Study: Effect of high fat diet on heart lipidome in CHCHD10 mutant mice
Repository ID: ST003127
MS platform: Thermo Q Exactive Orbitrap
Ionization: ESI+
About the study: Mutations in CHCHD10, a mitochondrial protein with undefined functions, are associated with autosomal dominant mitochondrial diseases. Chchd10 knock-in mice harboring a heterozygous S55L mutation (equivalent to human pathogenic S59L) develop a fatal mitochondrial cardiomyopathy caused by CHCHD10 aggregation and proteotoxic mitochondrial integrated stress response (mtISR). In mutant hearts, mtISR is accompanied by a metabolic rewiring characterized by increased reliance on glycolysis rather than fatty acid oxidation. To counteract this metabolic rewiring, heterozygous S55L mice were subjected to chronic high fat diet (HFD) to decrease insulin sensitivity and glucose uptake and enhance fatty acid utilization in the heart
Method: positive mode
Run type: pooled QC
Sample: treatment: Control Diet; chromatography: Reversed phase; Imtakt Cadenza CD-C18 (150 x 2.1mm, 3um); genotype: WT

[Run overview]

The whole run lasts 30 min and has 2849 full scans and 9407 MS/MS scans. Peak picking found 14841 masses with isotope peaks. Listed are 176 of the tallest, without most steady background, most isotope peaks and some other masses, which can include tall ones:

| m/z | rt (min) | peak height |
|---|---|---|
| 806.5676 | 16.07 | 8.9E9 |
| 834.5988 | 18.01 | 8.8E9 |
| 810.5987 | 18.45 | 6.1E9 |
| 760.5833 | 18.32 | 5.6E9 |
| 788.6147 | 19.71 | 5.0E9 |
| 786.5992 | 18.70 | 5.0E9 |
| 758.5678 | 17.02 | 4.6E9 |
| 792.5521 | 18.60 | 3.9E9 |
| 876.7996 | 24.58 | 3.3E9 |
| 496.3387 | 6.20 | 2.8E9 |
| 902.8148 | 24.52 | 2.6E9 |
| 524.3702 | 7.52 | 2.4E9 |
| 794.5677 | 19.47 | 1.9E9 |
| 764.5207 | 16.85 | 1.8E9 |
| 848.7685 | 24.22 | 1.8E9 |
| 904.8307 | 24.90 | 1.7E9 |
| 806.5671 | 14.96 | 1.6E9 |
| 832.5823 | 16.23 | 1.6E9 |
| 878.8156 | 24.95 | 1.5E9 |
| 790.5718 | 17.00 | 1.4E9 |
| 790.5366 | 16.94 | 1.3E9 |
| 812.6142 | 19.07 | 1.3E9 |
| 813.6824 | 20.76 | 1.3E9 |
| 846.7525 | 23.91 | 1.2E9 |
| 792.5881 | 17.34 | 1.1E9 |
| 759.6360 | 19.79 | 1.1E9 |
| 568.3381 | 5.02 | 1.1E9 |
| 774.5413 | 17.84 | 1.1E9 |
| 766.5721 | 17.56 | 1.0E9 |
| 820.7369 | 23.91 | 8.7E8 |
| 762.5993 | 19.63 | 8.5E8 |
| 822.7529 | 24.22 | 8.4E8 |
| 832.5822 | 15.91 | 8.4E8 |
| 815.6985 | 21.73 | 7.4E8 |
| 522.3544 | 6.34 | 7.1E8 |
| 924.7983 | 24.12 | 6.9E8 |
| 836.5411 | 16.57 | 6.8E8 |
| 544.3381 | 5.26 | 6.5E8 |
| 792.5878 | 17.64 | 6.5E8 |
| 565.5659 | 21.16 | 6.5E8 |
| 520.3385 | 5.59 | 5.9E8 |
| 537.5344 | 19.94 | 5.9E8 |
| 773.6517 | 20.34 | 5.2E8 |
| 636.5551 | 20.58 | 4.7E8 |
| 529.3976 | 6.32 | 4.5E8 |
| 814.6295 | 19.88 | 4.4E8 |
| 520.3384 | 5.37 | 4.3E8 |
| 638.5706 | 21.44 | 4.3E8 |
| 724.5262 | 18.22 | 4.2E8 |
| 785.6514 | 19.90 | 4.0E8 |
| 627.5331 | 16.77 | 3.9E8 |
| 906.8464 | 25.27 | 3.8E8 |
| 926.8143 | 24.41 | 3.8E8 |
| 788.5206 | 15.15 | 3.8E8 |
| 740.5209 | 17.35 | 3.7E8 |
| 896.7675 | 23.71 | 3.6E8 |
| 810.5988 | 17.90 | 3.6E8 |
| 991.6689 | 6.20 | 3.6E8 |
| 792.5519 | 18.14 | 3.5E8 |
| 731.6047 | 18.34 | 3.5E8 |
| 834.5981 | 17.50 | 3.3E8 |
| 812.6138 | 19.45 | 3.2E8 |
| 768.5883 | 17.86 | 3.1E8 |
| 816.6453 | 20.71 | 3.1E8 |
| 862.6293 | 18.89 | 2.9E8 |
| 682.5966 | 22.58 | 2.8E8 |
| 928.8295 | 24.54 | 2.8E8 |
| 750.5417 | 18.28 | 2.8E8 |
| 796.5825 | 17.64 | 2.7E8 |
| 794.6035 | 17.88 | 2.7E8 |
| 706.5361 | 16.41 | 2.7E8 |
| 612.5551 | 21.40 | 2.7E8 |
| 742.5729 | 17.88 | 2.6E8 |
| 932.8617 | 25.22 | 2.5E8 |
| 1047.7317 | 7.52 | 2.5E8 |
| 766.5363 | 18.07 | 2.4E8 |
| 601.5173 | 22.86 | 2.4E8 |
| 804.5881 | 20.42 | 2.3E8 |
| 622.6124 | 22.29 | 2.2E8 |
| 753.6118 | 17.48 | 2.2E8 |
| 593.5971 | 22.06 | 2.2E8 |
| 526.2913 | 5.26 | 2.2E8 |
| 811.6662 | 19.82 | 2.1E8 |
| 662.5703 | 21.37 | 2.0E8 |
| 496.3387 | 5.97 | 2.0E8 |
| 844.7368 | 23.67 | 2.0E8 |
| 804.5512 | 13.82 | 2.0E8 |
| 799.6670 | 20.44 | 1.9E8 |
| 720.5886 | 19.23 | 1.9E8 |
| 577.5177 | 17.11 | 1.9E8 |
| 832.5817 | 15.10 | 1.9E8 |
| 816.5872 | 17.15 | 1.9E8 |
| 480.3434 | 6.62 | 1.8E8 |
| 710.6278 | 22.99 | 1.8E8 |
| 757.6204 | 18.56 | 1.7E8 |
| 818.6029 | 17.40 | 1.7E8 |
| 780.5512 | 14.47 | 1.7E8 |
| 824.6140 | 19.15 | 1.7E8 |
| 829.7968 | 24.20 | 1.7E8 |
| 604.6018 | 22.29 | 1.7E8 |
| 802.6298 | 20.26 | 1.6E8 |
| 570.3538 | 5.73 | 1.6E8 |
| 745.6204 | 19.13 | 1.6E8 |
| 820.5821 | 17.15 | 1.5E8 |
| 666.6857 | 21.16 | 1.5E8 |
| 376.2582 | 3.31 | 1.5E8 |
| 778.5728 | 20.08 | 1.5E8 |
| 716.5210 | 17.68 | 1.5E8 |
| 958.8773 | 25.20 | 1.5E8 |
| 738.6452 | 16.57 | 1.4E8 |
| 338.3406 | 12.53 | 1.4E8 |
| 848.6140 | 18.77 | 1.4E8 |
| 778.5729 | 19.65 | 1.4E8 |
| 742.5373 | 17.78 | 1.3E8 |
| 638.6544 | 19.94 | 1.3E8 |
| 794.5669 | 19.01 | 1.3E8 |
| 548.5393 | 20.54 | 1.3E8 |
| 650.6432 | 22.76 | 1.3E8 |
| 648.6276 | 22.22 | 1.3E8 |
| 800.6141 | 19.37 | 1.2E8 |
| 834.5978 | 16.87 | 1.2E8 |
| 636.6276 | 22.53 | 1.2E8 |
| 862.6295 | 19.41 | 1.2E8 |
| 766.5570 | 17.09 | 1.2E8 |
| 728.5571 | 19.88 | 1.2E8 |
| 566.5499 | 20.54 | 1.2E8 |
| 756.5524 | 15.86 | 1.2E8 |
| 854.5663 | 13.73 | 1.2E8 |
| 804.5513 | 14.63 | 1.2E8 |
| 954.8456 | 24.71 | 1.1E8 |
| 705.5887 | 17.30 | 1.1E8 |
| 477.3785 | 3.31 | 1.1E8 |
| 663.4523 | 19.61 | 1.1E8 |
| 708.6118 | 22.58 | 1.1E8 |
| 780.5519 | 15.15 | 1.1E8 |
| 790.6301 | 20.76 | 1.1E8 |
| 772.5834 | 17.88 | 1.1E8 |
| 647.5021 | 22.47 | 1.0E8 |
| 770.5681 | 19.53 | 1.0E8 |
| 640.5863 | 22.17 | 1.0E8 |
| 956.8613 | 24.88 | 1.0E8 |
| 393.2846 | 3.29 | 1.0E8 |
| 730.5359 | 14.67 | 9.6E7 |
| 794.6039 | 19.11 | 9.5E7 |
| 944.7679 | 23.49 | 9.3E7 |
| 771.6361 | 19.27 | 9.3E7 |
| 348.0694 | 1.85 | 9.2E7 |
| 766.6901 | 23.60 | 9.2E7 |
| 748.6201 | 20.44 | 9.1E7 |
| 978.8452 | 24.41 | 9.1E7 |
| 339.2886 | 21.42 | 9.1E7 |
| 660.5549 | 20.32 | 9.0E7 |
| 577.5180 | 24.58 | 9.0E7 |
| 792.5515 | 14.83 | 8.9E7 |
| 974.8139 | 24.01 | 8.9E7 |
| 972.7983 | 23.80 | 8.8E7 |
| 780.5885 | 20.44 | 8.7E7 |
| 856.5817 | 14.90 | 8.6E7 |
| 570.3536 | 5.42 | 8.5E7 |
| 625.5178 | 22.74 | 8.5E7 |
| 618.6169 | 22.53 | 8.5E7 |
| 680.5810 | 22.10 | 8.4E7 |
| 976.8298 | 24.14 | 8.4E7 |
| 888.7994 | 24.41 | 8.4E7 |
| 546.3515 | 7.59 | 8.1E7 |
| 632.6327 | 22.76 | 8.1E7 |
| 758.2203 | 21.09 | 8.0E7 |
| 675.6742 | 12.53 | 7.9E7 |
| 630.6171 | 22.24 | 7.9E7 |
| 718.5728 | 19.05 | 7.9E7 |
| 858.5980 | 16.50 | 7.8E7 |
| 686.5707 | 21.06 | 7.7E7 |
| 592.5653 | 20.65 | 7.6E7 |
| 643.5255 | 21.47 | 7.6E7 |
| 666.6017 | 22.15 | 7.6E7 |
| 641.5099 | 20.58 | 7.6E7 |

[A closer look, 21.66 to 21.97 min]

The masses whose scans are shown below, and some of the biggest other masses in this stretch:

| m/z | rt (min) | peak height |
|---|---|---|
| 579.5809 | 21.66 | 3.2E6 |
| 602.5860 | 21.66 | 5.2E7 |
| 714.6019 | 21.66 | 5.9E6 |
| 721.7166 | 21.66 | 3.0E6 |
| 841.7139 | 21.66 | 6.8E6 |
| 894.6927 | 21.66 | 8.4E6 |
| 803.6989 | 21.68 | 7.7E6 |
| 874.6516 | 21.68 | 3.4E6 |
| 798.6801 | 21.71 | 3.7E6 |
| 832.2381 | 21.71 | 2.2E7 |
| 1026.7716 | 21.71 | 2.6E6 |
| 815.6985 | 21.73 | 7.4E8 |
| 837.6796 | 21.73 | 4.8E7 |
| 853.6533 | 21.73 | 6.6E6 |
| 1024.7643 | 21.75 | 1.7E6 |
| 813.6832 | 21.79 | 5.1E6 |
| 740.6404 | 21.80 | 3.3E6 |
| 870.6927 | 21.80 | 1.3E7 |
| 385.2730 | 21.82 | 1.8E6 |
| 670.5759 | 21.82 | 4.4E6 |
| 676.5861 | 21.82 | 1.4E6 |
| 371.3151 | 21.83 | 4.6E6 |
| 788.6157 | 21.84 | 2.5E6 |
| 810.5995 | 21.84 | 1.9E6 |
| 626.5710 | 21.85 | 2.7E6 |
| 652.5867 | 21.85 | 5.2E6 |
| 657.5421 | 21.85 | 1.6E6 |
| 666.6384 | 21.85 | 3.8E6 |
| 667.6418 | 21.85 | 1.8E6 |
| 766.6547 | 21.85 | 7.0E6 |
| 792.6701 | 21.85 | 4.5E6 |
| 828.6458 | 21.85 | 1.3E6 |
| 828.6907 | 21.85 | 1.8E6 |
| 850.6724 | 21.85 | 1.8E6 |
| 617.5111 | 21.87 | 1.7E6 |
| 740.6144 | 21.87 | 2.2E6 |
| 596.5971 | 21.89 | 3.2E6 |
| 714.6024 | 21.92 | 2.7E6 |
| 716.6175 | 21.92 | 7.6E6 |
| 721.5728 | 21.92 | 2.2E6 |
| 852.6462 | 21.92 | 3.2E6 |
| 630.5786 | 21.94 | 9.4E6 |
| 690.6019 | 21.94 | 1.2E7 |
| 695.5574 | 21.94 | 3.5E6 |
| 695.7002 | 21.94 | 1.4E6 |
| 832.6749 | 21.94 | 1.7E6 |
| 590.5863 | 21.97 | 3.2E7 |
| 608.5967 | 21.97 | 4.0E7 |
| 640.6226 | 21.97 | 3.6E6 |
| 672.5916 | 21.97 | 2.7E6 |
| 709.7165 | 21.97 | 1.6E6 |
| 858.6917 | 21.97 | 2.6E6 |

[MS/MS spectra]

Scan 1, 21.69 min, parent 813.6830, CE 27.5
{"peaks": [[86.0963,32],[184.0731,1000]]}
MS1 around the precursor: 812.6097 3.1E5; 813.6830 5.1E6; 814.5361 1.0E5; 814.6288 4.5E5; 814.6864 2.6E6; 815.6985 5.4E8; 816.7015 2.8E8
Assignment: [M+H]+ of SM 42:2;O2, C47H93N2O6P (rule-based lipid annotation).

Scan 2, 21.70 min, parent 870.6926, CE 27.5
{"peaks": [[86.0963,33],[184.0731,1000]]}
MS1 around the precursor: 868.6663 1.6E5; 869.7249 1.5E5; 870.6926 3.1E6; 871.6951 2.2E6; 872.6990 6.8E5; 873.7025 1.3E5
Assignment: C50H97NO8P+; most likely C50H96NO8P as [M+H]+. No structure assigned.

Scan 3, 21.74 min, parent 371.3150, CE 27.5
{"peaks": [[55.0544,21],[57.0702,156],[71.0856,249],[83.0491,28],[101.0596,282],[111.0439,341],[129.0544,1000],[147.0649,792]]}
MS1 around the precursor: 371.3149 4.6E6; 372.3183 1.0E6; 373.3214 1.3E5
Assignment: Di(2-ethylhexyl) adipate, C22H42O4, [M+H]+, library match (level 2). SMILES CCCCC(CC)COC(=O)CCCCC(=O)OCC(CC)CCCC Regioisomers cannot be ruled out by MS2.

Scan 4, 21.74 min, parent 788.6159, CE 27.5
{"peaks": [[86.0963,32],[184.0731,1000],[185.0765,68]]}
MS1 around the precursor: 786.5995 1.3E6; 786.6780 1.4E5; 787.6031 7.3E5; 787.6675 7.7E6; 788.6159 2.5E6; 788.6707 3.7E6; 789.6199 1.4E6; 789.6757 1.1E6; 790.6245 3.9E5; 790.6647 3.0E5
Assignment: C44H87NO8P+; most likely C44H86NO8P as [M+H]+. No structure assigned.

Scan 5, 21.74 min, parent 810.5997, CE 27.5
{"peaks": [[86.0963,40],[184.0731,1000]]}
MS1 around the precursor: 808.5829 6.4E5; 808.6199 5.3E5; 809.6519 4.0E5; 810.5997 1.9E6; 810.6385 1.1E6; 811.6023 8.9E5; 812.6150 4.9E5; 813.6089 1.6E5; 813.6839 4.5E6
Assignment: C46H85NO8P+; most likely C46H84NO8P as [M+H]+. No structure assigned. Class: Glycerophospholipids.

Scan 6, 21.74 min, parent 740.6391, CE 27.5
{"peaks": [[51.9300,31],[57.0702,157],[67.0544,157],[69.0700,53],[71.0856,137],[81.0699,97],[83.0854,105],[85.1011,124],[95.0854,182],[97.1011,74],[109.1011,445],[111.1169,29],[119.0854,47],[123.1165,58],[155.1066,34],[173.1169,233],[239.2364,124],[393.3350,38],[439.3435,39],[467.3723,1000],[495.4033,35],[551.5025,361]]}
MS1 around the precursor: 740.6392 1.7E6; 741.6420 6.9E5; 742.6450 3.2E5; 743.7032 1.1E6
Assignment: Fragment formulas: 467.3723 C28H51O5+, 109.1011 C8H13+. Tentative composition C44H86NO7+.

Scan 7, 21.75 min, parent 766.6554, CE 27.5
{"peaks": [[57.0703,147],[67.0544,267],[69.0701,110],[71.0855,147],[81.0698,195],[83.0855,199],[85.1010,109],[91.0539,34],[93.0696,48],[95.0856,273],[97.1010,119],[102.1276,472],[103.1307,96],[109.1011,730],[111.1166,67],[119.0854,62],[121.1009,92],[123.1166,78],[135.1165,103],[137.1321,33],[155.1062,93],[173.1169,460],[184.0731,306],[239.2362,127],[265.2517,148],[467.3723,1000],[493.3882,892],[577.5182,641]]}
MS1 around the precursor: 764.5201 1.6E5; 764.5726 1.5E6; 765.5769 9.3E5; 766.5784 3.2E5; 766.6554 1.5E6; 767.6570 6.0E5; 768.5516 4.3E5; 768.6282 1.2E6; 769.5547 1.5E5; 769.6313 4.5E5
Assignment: Fragments with one fitting formula: 173.1169 C9H17O3+, 109.1011 C8H13+, 102.1276 C6H16N+, 95.0856 C7H11+, 67.0544 C5H7+. No formula scored well. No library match.

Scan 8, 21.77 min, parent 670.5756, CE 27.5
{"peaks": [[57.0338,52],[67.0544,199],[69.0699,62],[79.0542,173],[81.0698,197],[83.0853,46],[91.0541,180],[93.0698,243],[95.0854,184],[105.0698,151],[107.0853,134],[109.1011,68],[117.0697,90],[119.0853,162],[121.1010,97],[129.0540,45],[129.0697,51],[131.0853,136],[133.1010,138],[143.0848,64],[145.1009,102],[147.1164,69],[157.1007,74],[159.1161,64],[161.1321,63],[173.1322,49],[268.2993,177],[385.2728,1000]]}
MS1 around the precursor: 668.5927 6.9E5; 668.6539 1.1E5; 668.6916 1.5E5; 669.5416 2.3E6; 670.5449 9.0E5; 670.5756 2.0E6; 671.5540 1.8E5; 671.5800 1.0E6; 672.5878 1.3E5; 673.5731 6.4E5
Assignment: Fragments: 385.2728 C25H37O3+, 93.0698 C7H9+. C43H76NO4+; most likely C43H72O4 as [M+NH4]+. No structure assigned. Class: Glycerolipids.

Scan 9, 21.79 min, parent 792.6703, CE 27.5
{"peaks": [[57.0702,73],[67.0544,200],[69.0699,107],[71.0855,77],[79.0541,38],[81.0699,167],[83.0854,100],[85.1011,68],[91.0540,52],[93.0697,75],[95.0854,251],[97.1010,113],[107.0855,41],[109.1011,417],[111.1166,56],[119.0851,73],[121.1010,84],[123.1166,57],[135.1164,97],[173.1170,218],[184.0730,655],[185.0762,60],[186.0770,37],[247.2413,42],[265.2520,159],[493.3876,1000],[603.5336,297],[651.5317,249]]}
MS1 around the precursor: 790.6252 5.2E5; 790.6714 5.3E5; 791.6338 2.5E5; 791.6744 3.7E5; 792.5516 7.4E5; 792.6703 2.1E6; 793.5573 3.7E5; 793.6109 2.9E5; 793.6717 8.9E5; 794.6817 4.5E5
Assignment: Fragments with one fitting formula: 173.1170 C9H17O3+, 109.1011 C8H13+, 95.0854 C7H11+, 81.0699 C6H9+, 67.0544 C5H7+. No formula scored well. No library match.

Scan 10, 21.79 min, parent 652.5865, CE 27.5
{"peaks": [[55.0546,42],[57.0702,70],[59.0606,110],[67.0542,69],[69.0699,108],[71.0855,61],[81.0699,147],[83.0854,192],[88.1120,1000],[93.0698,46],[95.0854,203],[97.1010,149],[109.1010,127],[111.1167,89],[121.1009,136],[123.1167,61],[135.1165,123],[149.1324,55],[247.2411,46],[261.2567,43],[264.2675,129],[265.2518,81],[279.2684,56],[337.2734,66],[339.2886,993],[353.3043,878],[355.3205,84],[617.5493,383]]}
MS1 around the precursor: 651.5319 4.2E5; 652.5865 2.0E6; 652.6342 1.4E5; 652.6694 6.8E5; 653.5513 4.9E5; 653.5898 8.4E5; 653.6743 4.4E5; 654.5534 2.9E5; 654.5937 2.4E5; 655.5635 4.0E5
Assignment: Ion formula C40H78NO5+; adduct and structure open.

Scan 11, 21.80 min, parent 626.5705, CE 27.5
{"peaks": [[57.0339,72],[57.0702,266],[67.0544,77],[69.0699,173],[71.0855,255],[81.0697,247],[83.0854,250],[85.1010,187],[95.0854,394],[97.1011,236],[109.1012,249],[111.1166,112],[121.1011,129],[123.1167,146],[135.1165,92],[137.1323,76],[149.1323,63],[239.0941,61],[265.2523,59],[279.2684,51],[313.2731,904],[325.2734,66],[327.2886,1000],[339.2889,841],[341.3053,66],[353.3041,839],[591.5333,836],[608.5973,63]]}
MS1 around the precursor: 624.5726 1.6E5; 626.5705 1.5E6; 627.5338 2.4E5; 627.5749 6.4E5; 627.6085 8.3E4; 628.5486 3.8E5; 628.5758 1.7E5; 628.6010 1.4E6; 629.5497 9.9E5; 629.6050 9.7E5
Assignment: diacylglycerol; DG 35:1; C38H72O5; [M+NH4]+.

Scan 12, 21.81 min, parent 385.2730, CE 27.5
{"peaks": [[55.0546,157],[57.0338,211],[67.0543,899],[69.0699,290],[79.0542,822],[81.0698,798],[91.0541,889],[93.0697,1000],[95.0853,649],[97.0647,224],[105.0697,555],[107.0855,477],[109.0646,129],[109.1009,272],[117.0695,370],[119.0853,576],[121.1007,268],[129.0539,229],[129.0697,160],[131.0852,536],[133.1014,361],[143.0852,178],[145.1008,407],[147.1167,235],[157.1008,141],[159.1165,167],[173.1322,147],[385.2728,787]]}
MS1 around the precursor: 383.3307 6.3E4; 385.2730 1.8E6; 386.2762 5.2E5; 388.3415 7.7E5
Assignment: Ion formula C25H37O3+; adduct and structure open.

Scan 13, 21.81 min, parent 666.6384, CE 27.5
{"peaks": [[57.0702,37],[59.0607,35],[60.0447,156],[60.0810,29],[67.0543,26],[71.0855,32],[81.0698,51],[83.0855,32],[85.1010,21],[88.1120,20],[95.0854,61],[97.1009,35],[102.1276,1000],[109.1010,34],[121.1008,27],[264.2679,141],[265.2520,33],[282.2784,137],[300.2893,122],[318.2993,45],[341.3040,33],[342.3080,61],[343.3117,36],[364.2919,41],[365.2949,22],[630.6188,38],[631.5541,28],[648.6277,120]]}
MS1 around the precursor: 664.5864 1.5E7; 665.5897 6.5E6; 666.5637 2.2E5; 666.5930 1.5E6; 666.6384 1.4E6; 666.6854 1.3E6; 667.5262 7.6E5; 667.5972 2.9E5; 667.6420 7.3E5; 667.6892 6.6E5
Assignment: C42H84NO4+; most likely C42H83NO4 as [M+H]+. No structure assigned.

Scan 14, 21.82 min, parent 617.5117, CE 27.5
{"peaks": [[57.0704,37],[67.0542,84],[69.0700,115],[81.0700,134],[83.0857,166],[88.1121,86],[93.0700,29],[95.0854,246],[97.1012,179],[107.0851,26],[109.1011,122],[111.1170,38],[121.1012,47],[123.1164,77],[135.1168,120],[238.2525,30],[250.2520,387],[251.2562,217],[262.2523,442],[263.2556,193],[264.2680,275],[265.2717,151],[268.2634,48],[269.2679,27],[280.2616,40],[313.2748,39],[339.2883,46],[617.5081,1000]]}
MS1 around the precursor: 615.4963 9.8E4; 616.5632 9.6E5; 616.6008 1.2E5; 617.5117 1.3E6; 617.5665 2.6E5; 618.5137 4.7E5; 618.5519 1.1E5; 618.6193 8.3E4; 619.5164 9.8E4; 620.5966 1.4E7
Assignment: Ion formula C37H70NaO5+; adduct and structure open. This ion alone may not settle the call.

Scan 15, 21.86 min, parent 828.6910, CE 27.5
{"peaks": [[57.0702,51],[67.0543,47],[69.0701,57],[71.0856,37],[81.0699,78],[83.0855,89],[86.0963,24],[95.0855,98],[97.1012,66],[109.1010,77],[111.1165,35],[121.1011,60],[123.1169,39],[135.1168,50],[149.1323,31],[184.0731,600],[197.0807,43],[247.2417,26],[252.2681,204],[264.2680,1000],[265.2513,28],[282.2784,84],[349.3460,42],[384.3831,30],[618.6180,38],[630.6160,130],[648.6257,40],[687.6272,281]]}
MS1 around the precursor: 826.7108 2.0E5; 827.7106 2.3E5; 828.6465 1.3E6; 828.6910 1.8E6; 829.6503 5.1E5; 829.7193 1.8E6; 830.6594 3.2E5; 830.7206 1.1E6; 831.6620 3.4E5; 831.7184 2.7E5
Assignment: Fragments with one fitting formula: 109.1010 C8H13+, 97.1012 C7H13+, 95.0855 C7H11+, 83.0855 C6H11+, 81.0699 C6H9+. No formula scored well. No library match.

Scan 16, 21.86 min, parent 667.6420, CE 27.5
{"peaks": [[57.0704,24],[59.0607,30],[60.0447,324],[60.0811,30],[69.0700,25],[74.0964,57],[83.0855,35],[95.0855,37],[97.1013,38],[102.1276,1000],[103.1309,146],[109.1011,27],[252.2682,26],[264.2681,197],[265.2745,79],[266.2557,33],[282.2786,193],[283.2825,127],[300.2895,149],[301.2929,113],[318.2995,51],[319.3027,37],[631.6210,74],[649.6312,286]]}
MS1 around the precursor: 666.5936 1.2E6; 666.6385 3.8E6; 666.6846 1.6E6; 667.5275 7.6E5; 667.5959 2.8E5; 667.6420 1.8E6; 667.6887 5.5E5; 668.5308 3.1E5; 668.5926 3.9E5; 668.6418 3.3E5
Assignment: Neutral losses: H2O to 649.6312. Likely the lipid Cer 42:1;O3 (C42H83NO4, [M+H]+). What was isolated is the M+1 isotope of that ion.

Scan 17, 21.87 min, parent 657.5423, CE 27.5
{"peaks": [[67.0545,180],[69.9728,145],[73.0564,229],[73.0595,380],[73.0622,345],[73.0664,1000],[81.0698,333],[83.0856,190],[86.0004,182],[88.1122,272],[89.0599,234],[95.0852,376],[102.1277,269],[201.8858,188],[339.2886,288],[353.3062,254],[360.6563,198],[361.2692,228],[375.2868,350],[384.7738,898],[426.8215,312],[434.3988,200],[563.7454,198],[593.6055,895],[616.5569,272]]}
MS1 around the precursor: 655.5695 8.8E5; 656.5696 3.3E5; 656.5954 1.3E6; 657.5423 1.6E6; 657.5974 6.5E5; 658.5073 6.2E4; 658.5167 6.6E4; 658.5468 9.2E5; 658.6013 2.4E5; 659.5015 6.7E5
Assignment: Ion formula C40H74NaO5+; adduct and structure open. This ion alone may not settle the call.

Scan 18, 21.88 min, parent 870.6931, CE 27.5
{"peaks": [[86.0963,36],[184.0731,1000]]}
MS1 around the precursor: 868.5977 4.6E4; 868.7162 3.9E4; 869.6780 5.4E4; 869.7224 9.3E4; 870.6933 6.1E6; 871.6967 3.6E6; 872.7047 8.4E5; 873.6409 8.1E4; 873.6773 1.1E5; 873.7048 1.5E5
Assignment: C50H97NO8P+; most likely C50H96NO8P as [M+H]+. No structure assigned. Class: Glycerophospholipids.

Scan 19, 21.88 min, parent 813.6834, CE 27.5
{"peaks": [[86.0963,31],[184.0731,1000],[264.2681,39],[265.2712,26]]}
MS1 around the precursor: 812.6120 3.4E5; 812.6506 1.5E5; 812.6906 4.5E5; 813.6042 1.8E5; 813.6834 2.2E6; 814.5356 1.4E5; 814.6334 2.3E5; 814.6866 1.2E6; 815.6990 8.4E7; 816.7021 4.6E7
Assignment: [M+H]+ of SM 42:2;O2, C47H93N2O6P (rule-based lipid annotation).

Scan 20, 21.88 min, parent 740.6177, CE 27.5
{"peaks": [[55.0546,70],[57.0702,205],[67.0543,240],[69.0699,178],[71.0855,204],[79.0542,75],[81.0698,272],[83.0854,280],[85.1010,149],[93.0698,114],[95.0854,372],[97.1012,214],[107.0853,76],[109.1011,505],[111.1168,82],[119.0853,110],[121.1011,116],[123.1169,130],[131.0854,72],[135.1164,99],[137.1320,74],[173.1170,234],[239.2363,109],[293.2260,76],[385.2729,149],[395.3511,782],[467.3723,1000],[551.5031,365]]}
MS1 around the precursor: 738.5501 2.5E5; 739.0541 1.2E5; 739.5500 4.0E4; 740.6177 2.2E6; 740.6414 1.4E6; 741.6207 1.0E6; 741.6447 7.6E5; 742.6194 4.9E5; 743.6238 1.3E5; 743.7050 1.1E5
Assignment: Tentative composition C47H82NO5+.

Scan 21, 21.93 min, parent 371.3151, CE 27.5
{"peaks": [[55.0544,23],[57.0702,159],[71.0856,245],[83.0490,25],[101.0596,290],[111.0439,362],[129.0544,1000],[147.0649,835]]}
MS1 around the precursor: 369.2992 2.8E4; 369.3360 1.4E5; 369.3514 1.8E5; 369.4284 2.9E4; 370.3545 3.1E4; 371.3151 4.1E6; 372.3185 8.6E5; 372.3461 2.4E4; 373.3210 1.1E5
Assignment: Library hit: Di(2-ethylhexyl) adipate; C22H42O4; [M+H]+; CCCCC(CC)COC(=O)CCCCC(=O)OCC(CC)CCCC.

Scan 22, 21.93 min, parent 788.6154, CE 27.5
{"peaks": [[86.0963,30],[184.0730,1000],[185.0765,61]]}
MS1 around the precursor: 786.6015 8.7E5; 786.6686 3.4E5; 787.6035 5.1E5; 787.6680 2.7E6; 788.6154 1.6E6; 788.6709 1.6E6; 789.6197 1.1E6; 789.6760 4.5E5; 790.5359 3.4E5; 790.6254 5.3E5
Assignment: C44H87NO8P+; most likely C44H86NO8P as [M+H]+. No structure assigned. Class: Glycerophospholipids.

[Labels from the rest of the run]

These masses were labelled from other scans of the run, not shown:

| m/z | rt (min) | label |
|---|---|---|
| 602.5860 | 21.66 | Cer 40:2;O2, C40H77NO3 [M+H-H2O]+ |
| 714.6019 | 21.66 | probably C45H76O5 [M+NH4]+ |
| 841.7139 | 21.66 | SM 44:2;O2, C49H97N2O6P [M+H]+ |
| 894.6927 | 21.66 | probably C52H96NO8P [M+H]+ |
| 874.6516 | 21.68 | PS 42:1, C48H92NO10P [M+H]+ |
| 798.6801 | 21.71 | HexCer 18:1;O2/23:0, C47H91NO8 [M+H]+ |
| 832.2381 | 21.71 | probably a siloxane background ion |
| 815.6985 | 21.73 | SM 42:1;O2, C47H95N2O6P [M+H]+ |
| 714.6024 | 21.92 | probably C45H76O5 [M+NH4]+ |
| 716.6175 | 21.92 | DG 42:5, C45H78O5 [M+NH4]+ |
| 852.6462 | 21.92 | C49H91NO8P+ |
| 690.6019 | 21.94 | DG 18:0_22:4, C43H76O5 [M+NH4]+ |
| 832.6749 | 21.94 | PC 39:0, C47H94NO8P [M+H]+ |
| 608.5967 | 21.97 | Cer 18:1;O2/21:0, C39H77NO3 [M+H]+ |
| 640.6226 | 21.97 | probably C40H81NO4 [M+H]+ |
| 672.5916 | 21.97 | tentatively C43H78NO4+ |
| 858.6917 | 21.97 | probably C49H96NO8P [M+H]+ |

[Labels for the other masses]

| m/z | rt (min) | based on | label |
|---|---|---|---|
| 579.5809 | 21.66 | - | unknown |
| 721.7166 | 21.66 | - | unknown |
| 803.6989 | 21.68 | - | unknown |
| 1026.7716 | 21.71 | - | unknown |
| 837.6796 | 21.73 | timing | probably [M+Na]+ of the molecule that gives 815.6985 (SM 42:1;O2) |
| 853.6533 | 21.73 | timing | probably [M+K]+ of the molecule that gives 815.6985 (SM 42:1;O2) |
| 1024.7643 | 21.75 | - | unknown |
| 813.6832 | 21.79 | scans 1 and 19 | SM 42:2;O2, C47H93N2O6P [M+H]+ |
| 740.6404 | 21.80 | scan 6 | tentatively C44H86NO7+ |
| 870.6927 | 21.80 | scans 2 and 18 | probably C50H96NO8P [M+H]+ |
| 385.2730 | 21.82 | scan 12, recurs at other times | C25H37O3+ (perhaps background, or a peak's tail) |
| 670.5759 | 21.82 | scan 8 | probably C43H72O4 [M+NH4]+ |
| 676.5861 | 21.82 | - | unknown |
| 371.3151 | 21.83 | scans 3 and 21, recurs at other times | putatively Di(2-ethylhexyl) adipate, C22H42O4 [M+H]+, usually a lab contaminant (perhaps background, or a peak's tail) |
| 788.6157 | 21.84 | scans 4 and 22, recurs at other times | probably C44H86NO8P [M+H]+ (perhaps background, or a peak's tail) |
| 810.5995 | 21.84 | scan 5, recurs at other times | probably C46H84NO8P [M+H]+ (perhaps background, or a peak's tail) |
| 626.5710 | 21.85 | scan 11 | DG 35:1, C38H72O5 [M+NH4]+ |
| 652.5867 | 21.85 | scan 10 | C40H78NO5+ |
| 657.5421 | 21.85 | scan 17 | probably C40H74NaO5+ |
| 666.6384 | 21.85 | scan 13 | probably C42H83NO4 [M+H]+ |
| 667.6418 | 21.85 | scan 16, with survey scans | probably an isotope peak of 666.6384 |
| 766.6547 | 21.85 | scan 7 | unknown |
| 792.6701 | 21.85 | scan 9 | unknown |
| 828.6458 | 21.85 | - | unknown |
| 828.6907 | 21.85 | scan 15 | unknown |
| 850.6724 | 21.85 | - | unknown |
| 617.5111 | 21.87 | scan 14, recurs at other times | probably C37H70NaO5+ (perhaps background, or a peak's tail) |
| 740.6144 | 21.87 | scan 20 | tentatively C47H82NO5+ |
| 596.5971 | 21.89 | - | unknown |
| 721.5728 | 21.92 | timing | probably [M+Na]+ of the molecule that gives 716.6175 (DG 42:5) |
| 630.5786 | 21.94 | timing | probably [M+Na]+ of the molecule that gives 608.5967 (Cer 18:1;O2/21:0) |
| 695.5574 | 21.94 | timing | probably [M+Na]+ of the molecule that gives 690.6019 (DG 18:0_22:4) |
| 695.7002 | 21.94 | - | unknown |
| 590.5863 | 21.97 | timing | probably [M+H-H2O]+ of the molecule that gives 608.5967 (Cer 18:1;O2/21:0) |
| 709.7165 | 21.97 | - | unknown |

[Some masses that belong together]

- At 21.73 min, 3 masses probably come from one molecule, SM 42:1;O2 (C47H95N2O6P): 815.6985 [M+H]+, 837.6796 [M+Na]+ and 853.6533 [M+K]+.
- At 21.92 min, 2 masses probably come from one molecule, DG 42:5 (C45H78O5): 716.6175 [M+NH4]+ and 721.5728 [M+Na]+.
- At 21.94 min, 2 masses probably come from one molecule, DG 18:0_22:4 (C43H76O5): 690.6019 [M+NH4]+ and 695.5574 [M+Na]+.
- At 21.97 min, 3 masses probably come from one molecule, Cer 18:1;O2/21:0 (C39H77NO3): 608.5967 [M+H]+, 630.5786 [M+Na]+ and 590.5863 [M+H-H2O]+.